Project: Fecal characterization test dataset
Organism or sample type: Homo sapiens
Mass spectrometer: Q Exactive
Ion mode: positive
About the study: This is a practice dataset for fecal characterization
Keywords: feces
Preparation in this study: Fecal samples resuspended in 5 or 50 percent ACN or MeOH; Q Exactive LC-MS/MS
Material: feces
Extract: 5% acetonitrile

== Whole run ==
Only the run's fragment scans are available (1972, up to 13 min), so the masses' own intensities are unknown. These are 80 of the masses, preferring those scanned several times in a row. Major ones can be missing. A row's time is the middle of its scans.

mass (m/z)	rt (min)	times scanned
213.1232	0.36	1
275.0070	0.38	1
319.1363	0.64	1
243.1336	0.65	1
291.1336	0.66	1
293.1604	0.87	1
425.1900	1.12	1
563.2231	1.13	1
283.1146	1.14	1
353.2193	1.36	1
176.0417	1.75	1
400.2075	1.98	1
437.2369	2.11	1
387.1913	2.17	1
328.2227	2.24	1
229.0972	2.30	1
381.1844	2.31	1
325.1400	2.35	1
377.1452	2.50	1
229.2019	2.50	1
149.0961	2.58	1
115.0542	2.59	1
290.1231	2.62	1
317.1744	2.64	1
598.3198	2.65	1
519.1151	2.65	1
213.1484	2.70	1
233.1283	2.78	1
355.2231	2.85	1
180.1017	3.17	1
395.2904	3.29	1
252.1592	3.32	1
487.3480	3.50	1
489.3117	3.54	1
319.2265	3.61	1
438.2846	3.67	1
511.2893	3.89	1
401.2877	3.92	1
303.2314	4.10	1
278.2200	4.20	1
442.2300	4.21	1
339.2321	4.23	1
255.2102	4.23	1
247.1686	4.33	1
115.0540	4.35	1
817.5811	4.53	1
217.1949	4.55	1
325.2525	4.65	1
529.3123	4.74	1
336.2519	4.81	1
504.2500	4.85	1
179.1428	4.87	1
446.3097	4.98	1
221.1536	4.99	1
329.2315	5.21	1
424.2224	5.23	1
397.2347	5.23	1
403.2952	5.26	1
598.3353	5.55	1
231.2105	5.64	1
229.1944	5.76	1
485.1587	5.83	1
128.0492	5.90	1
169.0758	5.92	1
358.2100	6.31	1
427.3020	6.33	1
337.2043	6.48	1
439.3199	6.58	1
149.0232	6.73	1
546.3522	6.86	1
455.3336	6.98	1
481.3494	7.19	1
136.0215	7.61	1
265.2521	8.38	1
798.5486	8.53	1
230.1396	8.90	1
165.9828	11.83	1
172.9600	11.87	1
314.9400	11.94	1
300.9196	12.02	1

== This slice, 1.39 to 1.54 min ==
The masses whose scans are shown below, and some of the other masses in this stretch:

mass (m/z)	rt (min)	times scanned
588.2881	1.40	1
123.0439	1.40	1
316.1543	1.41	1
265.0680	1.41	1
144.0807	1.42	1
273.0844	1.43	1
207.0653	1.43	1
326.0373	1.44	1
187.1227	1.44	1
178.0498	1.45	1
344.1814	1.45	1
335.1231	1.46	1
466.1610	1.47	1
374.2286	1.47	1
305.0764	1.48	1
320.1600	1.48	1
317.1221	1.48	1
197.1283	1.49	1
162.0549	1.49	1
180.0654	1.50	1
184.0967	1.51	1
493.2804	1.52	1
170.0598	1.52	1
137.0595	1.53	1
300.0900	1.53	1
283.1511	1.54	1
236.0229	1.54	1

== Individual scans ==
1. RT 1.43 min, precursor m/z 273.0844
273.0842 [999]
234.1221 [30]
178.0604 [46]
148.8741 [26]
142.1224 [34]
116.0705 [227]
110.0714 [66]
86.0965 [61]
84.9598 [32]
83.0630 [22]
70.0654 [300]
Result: Best ion formula, uncertain: C12H14N2NaO4+. This ion alone may not settle the call.
Peaks:
  273.0842 C12H14N2NaO4+ precursor
  116.0705 C5H10NO2+
  70.0654 C4H8N+

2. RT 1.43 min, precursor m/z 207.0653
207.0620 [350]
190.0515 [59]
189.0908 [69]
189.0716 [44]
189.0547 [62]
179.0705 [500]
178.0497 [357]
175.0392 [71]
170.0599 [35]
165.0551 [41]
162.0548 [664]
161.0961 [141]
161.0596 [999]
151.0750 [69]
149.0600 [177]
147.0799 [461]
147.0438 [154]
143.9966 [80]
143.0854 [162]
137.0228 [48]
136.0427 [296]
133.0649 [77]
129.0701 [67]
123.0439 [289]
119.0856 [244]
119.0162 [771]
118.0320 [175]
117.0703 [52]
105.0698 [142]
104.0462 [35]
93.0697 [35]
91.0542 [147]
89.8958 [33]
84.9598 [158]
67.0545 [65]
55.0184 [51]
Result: Best ion formula, uncertain: C11H11O4+. This spectrum alone may not be enough to confirm it.
Peaks:
  189.0547 C11H9O3+ (loss of H2O)
  179.0705 C10H11O3+ (loss of CO)
  175.0392 C10H7O3+ (loss of CH4O)
  165.0551 C9H9O3+ (loss of C2H2O)
  161.0596 C10H9O2+ (loss of CH2O2)
  151.0750 C9H11O2+ (loss of C2O2)
  149.0600 C9H9O2+ (loss of C2H2O2)
  147.0438 C9H7O2+ (loss of C2H4O2)
  137.0228 C7H5O3+ (loss of C4H6O)
  133.0649 C9H9O+ (loss of C2H2O3)
  129.0701 C10H9+ (loss of CH2O4)
  123.0439 C7H7O2+ (loss of C4H4O2)
  119.0856 C9H11+ (loss of C2O4)
  117.0703 C9H9+ (loss of C2H2O4)
  105.0698 C8H9+
  91.0542 C7H7+
  67.0545 C5H7+
  55.0184 C3H3O+

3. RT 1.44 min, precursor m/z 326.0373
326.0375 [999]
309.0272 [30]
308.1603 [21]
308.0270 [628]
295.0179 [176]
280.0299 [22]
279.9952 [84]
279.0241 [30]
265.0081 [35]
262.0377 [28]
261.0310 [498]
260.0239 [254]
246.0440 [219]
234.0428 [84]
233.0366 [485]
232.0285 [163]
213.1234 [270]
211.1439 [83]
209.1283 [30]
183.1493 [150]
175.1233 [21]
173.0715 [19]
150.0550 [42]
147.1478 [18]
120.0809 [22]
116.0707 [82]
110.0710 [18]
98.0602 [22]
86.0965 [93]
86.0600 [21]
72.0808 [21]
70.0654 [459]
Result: [M+H]+ of C11H11N5O3S2; best candidate, uncertain: Urothion, CSc1c(C(O)CO)sc2nc3nc(N)[nH]c(=O)c3nc12.
Peaks:
  326.0375 C11H12N5O3S2+ precursor
  308.0270 C11H10N5O2S2+ (loss of H2O)
  295.0179 C10H9N5O2S2+•
  279.9952 C9H6N5O2S2+ (loss of C2H6O)
  261.0310 C10H7N5O2S+•
  260.0239 C10H6N5O2S+
  246.0440 C10H8N5OS+ (loss of CH4O2S)
  233.0366 C9H7N5OS+•
  232.0285 C9H6N5OS+ (loss of C2H6O2S)
  150.0550 C8H8NO2+
  70.0654 C4H8N+
Ranked candidates for C11H11N5O3S2 [M+H]+:
  Urothion, CSc1c(C(O)CO)sc2nc3nc(N)[nH]c(=O)c3nc12 (0.69)
  not listed (0.31)

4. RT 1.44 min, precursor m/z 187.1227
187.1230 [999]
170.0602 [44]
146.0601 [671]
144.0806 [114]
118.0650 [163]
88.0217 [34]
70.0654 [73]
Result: Composition C12H15N2+; not identified further.

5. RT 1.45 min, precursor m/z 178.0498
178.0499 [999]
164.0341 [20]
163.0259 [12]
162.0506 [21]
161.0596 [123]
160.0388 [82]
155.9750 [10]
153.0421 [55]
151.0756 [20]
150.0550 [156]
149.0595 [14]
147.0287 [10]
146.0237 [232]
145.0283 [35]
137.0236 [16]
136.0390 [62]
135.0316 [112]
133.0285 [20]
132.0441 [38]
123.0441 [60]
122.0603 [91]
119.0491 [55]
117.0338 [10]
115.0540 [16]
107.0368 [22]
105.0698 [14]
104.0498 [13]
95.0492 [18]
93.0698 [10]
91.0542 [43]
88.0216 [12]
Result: Composition C9H8NO3+; not identified further.
Peaks:
  178.0499 C9H8NO3+ precursor
  164.0341 C8H6NO3+ (loss of CH2)
  160.0388 C9H6NO2+ (loss of H2O)
  153.0421 C7H7NO3+•
  150.0550 C8H8NO2+ (loss of CO)
  137.0236 C7H5O3+ (loss of C2H3N)
  136.0390 C7H6NO2+ (loss of C2H2O)
  135.0316 C7H5NO2+•
  133.0285 C8H5O2+ (loss of CH3NO)
  132.0441 C8H6NO+ (loss of CH2O2)
  123.0441 C7H7O2+ (loss of C2HNO)
  122.0603 C7H8NO+ (loss of C2O2)
  119.0491 C8H7O+ (loss of CHNO2)
  117.0338 C8H5O+ (loss of CH3NO2)
  104.0498 C7H6N+ (loss of C2H2O3)
  95.0492 C6H7O+ (loss of C3HNO2)
  91.0542 C7H7+ (loss of C2HNO3)

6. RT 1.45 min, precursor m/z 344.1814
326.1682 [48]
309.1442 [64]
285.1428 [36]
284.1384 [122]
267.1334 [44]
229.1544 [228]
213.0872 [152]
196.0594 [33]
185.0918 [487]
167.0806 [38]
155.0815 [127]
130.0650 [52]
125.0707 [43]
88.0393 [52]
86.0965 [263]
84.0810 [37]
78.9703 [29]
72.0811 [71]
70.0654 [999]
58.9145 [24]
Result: [M+H]+ of C15H25N3O6; a weak lead is Asp-Pro-Ile, CCC(C)C(NC(=O)C1CCCN1C(=O)C(N)CC(=O)O)C(=O)O or something close to it.
Peaks:
  309.1442 C15H21N2O5+ (loss of H2O + NH3)
  267.1334 C13H19N2O4+ (loss of C2H7NO2)
  229.1544 C11H21N2O3+
  213.0872 C9H13N2O4+
  185.0918 C8H13N2O3+
  155.0815 C7H11N2O2+
  130.0650 C9H8N+
  125.0707 C6H9N2O+
  88.0393 C3H6NO2+
  86.0965 C5H12N+
  72.0811 C4H10N+
  70.0654 C4H8N+
Ranked candidates for C15H25N3O6 [M+H]+:
  Asp-Pro-Ile, CCC(C)C(NC(=O)C1CCCN1C(=O)C(N)CC(=O)O)C(=O)O (0.24)
  Asp-Pro-Leu, CC(C)CC(NC(=O)C1CCCN1C(=O)C(N)CC(=O)O)C(=O)O (0.16)
  not listed (0.60)

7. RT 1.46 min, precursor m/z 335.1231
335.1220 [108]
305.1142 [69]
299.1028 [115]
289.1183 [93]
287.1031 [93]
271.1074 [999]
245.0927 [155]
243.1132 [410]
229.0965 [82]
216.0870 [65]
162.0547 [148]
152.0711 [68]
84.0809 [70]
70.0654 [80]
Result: Composition C16H19N2O6+; not identified further.
Peaks:
  335.1220 C16H19N2O6+ precursor
  305.1142 C15H17N2O5+ (loss of CH2O)
  299.1028 C16H15N2O4+ (loss of 2 H2O)
  289.1183 C15H17N2O4+ (loss of CH2O2)
  287.1031 C15H15N2O4+ (loss of CH4O2)
  271.1074 C15H15N2O3+ (loss of CH2O2 + H2O)
  245.0927 C13H13N2O3+ (loss of C3H6O3)
  243.1132 C14H15N2O2+ (loss of C2H4O4)
  229.0965 C13H13N2O2+
  216.0870 C9H14NO5+
  162.0547 C9H8NO2+
  152.0711 C8H10NO2+
  84.0809 C5H10N+
  70.0654 C4H8N+

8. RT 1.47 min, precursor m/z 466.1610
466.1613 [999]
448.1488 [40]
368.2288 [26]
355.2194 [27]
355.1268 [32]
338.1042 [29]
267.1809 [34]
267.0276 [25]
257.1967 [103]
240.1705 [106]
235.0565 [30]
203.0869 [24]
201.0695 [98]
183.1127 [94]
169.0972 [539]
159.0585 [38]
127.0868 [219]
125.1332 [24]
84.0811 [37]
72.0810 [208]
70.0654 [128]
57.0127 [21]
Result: Fragments with one fitting formula: 169.0972 C8H13N2O2+, 127.0868 C6H11N2O+, 84.0811 C5H10N+, 72.0810 C4H10N+, 70.0654 C4H8N+. Often a marker: 70.0654 (proline immonium); isomers are possible.

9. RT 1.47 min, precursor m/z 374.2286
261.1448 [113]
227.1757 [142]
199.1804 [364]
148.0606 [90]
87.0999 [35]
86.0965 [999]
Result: [M+H]+ of C17H31N3O6; a weak lead is Ile-Ile-Glu, CCC(C)C(N)C(=O)NC(C(=O)NC(CCC(=O)O)C(=O)O)C(C)CC or something close to it.
Peaks:
  261.1448 C11H21N2O5+
  227.1757 C12H23N2O2+
  199.1804 C11H23N2O+
  148.0606 C5H10NO4+
  86.0965 C5H12N+
Ranked candidates for C17H31N3O6 [M+H]+:
  Ile-Ile-Glu, CCC(C)C(N)C(=O)NC(C(=O)NC(CCC(=O)O)C(=O)O)C(C)CC (0.16)
  Leu-Leu-Glu, CC(C)CC(N)C(=O)NC(CC(C)C)C(=O)NC(CCC(=O)O)C(=O)O (0.10)
  Ile-Leu-Glu, CCC(C)C(N)C(=O)NC(CC(C)C)C(=O)NC(CCC(=O)O)C(=O)O (0.07)
  Leu-Ile-Glu, CCC(C)C(NC(=O)C(N)CC(C)C)C(=O)NC(CCC(=O)O)C(=O)O (0.05)
  not listed (0.62)

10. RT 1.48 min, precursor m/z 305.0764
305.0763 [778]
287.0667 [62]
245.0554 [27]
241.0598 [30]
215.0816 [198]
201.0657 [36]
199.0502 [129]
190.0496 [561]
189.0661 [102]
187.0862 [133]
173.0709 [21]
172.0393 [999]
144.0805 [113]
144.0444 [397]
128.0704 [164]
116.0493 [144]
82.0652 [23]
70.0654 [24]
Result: [M+H]+ of C14H12N2O6; a weak lead is 2-(2-oxo-1,2-dihydroquinoline-4-carboxamido)succinic acid, O=C(O)CC(NC(=O)c1cc(O)nc2ccccc12)C(=O)O or something close to it. Likely class: Carboxylic acids and derivatives.
Peaks:
  305.0763 C14H13N2O6+ precursor
  287.0667 C14H11N2O5+ (loss of H2O)
  215.0816 C12H11N2O2+ (loss of C2H2O4)
  199.0502 C11H7N2O2+
  190.0496 C10H8NO3+
  189.0661 C10H9N2O2+
  187.0862 C11H11N2O+
  172.0393 C10H6NO2+
  144.0805 C10H10N+
  144.0444 C9H6NO+
  116.0493 C8H6N+
Ranked candidates for C14H12N2O6 [M+H]+:
  2-(2-oxo-1,2-dihydroquinoline-4-carboxamido)succinic acid, O=C(O)CC(NC(=O)c1cc(O)nc2ccccc12)C(=O)O (0.30)
  not listed (0.70)

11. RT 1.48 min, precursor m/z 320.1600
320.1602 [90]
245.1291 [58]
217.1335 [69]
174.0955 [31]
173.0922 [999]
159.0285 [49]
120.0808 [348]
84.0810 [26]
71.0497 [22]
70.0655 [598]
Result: Likely Phe-Pro-Gly, NC(Cc1ccccc1)C(=O)N1CCCC1C(=O)NCC(=O)O or a close isomer (C16H21N3O4, [M+H]+). Likely class: Carboxylic acids and derivatives.
Peaks:
  320.1602 C16H22N3O4+ precursor
  245.1291 C14H17N2O2+ (loss of C2H5NO2)
  217.1335 C13H17N2O+
  173.0922 C7H13N2O3+
  120.0808 C8H10N+
  70.0655 C4H8N+

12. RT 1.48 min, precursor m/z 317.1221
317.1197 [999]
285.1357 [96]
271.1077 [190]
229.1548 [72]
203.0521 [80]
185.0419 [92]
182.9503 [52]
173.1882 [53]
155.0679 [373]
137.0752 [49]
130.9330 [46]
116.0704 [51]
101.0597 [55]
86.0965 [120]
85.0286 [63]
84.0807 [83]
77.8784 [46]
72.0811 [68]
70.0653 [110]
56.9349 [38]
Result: Fragments with one fitting formula: 116.0704 C5H10NO2+, 101.0597 C5H9O2+, 86.0965 C5H12N+, 85.0286 C4H5O2+, 84.0807 C5H10N+, 72.0811 C4H10N+, 70.0653 C4H8N+. Often a marker: 86.0965 (leucine or isoleucine immonium), 84.0807 (lysine or pipecolate immonium), 70.0653 (proline immonium); isomers are possible.

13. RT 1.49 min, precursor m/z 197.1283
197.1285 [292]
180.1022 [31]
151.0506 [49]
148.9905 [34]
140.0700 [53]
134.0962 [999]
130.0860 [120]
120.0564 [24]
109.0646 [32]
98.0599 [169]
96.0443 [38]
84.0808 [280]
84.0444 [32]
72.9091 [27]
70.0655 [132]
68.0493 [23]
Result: Composition C10H17N2O2+; not identified further. Likely class: Carboxylic acids and derivatives.
Peaks:
  197.1285 C10H17N2O2+ precursor
  140.0700 C7H10NO2+ (loss of C3H7N)
  134.0962 C9H12N+ (loss of CH5NO2)
  130.0860 C6H12NO2+ (loss of C4H5N)
  98.0599 C5H8NO+ (loss of C5H9NO)
  84.0808 C5H10N+
  70.0655 C4H8N+

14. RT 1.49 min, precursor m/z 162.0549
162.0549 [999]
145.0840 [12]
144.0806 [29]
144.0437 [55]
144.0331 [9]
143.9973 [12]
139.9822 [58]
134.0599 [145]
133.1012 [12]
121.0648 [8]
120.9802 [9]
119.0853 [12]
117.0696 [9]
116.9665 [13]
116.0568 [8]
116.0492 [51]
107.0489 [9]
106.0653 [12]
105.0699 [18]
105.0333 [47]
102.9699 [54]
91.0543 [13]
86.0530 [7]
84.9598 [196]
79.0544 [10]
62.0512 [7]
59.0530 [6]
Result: Composition C9H8NO2+; not identified further. This scan alone may not settle the call.

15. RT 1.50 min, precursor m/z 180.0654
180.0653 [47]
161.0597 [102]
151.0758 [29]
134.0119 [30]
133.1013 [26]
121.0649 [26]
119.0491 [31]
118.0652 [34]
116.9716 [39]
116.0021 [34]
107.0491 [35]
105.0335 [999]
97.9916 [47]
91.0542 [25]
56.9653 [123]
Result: Composition C9H10NO3+; not identified further. Likely class: Benzene and substituted derivatives.
Peaks:
  180.0653 C9H10NO3+ precursor
  105.0335 C7H5O+ (loss of C2H5NO2)

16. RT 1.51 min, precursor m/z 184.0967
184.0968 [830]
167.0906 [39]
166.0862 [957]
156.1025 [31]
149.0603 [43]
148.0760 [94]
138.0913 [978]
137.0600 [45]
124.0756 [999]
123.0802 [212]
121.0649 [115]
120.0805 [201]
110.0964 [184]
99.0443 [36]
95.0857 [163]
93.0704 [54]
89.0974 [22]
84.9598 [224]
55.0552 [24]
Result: Composition C9H14NO3+; not identified further.
Peaks:
  184.0968 C9H14NO3+ precursor
  166.0862 C9H12NO2+ (loss of H2O)
  149.0603 C9H9O2+ (loss of H2O + NH3)
  148.0760 C9H10NO+ (loss of 2 H2O)
  138.0913 C8H12NO+ (loss of CH2O2)
  137.0600 C8H9O2+ (loss of CH5NO)
  124.0756 C7H10NO+ (loss of C2H4O2)
  123.0802 C8H11O+ (loss of CH3NO2)
  121.0649 C8H9O+ (loss of CH5NO2)
  120.0805 C8H10N+ (loss of CH2O2 + H2O)
  110.0964 C7H12N+ (loss of C2H2O3)
  95.0857 C7H11+ (loss of C2H3NO3)
  93.0704 C7H9+ (loss of C2H5NO3)

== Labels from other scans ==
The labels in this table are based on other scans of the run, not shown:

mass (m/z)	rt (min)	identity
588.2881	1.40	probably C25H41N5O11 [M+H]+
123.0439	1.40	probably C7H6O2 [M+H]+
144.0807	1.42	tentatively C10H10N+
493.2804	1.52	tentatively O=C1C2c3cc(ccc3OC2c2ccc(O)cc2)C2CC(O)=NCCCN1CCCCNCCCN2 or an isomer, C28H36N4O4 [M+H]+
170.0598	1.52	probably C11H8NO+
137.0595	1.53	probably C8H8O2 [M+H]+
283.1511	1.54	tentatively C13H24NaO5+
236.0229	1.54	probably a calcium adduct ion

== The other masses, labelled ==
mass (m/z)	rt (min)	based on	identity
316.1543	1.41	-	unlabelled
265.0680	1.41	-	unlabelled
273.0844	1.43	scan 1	tentatively C12H14N2NaO4+
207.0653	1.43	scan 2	tentatively C11H11O4+
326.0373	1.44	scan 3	tentatively Urothion, C11H11N5O3S2 [M+H]+
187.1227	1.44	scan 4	probably C12H15N2+
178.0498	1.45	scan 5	C9H8NO3+
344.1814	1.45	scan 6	tentatively Asp-Pro-Ile or an isomer, C15H25N3O6 [M+H]+
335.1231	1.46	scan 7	C16H19N2O6+
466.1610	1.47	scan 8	unlabelled
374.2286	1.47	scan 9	tentatively Ile-Ile-Glu or an isomer, C17H31N3O6 [M+H]+
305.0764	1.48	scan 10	tentatively 2-(2-oxo-1,2-dihydroquinoline-4-carboxamido)succinic acid or an isomer, C14H12N2O6 [M+H]+
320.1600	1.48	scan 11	likely Phe-Pro-Gly or an isomer, C16H21N3O4 [M+H]+
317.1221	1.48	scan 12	unlabelled
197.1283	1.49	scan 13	C10H17N2O2+
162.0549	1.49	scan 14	probably C9H8NO2+
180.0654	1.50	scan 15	C9H10NO3+
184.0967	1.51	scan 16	C9H14NO3+
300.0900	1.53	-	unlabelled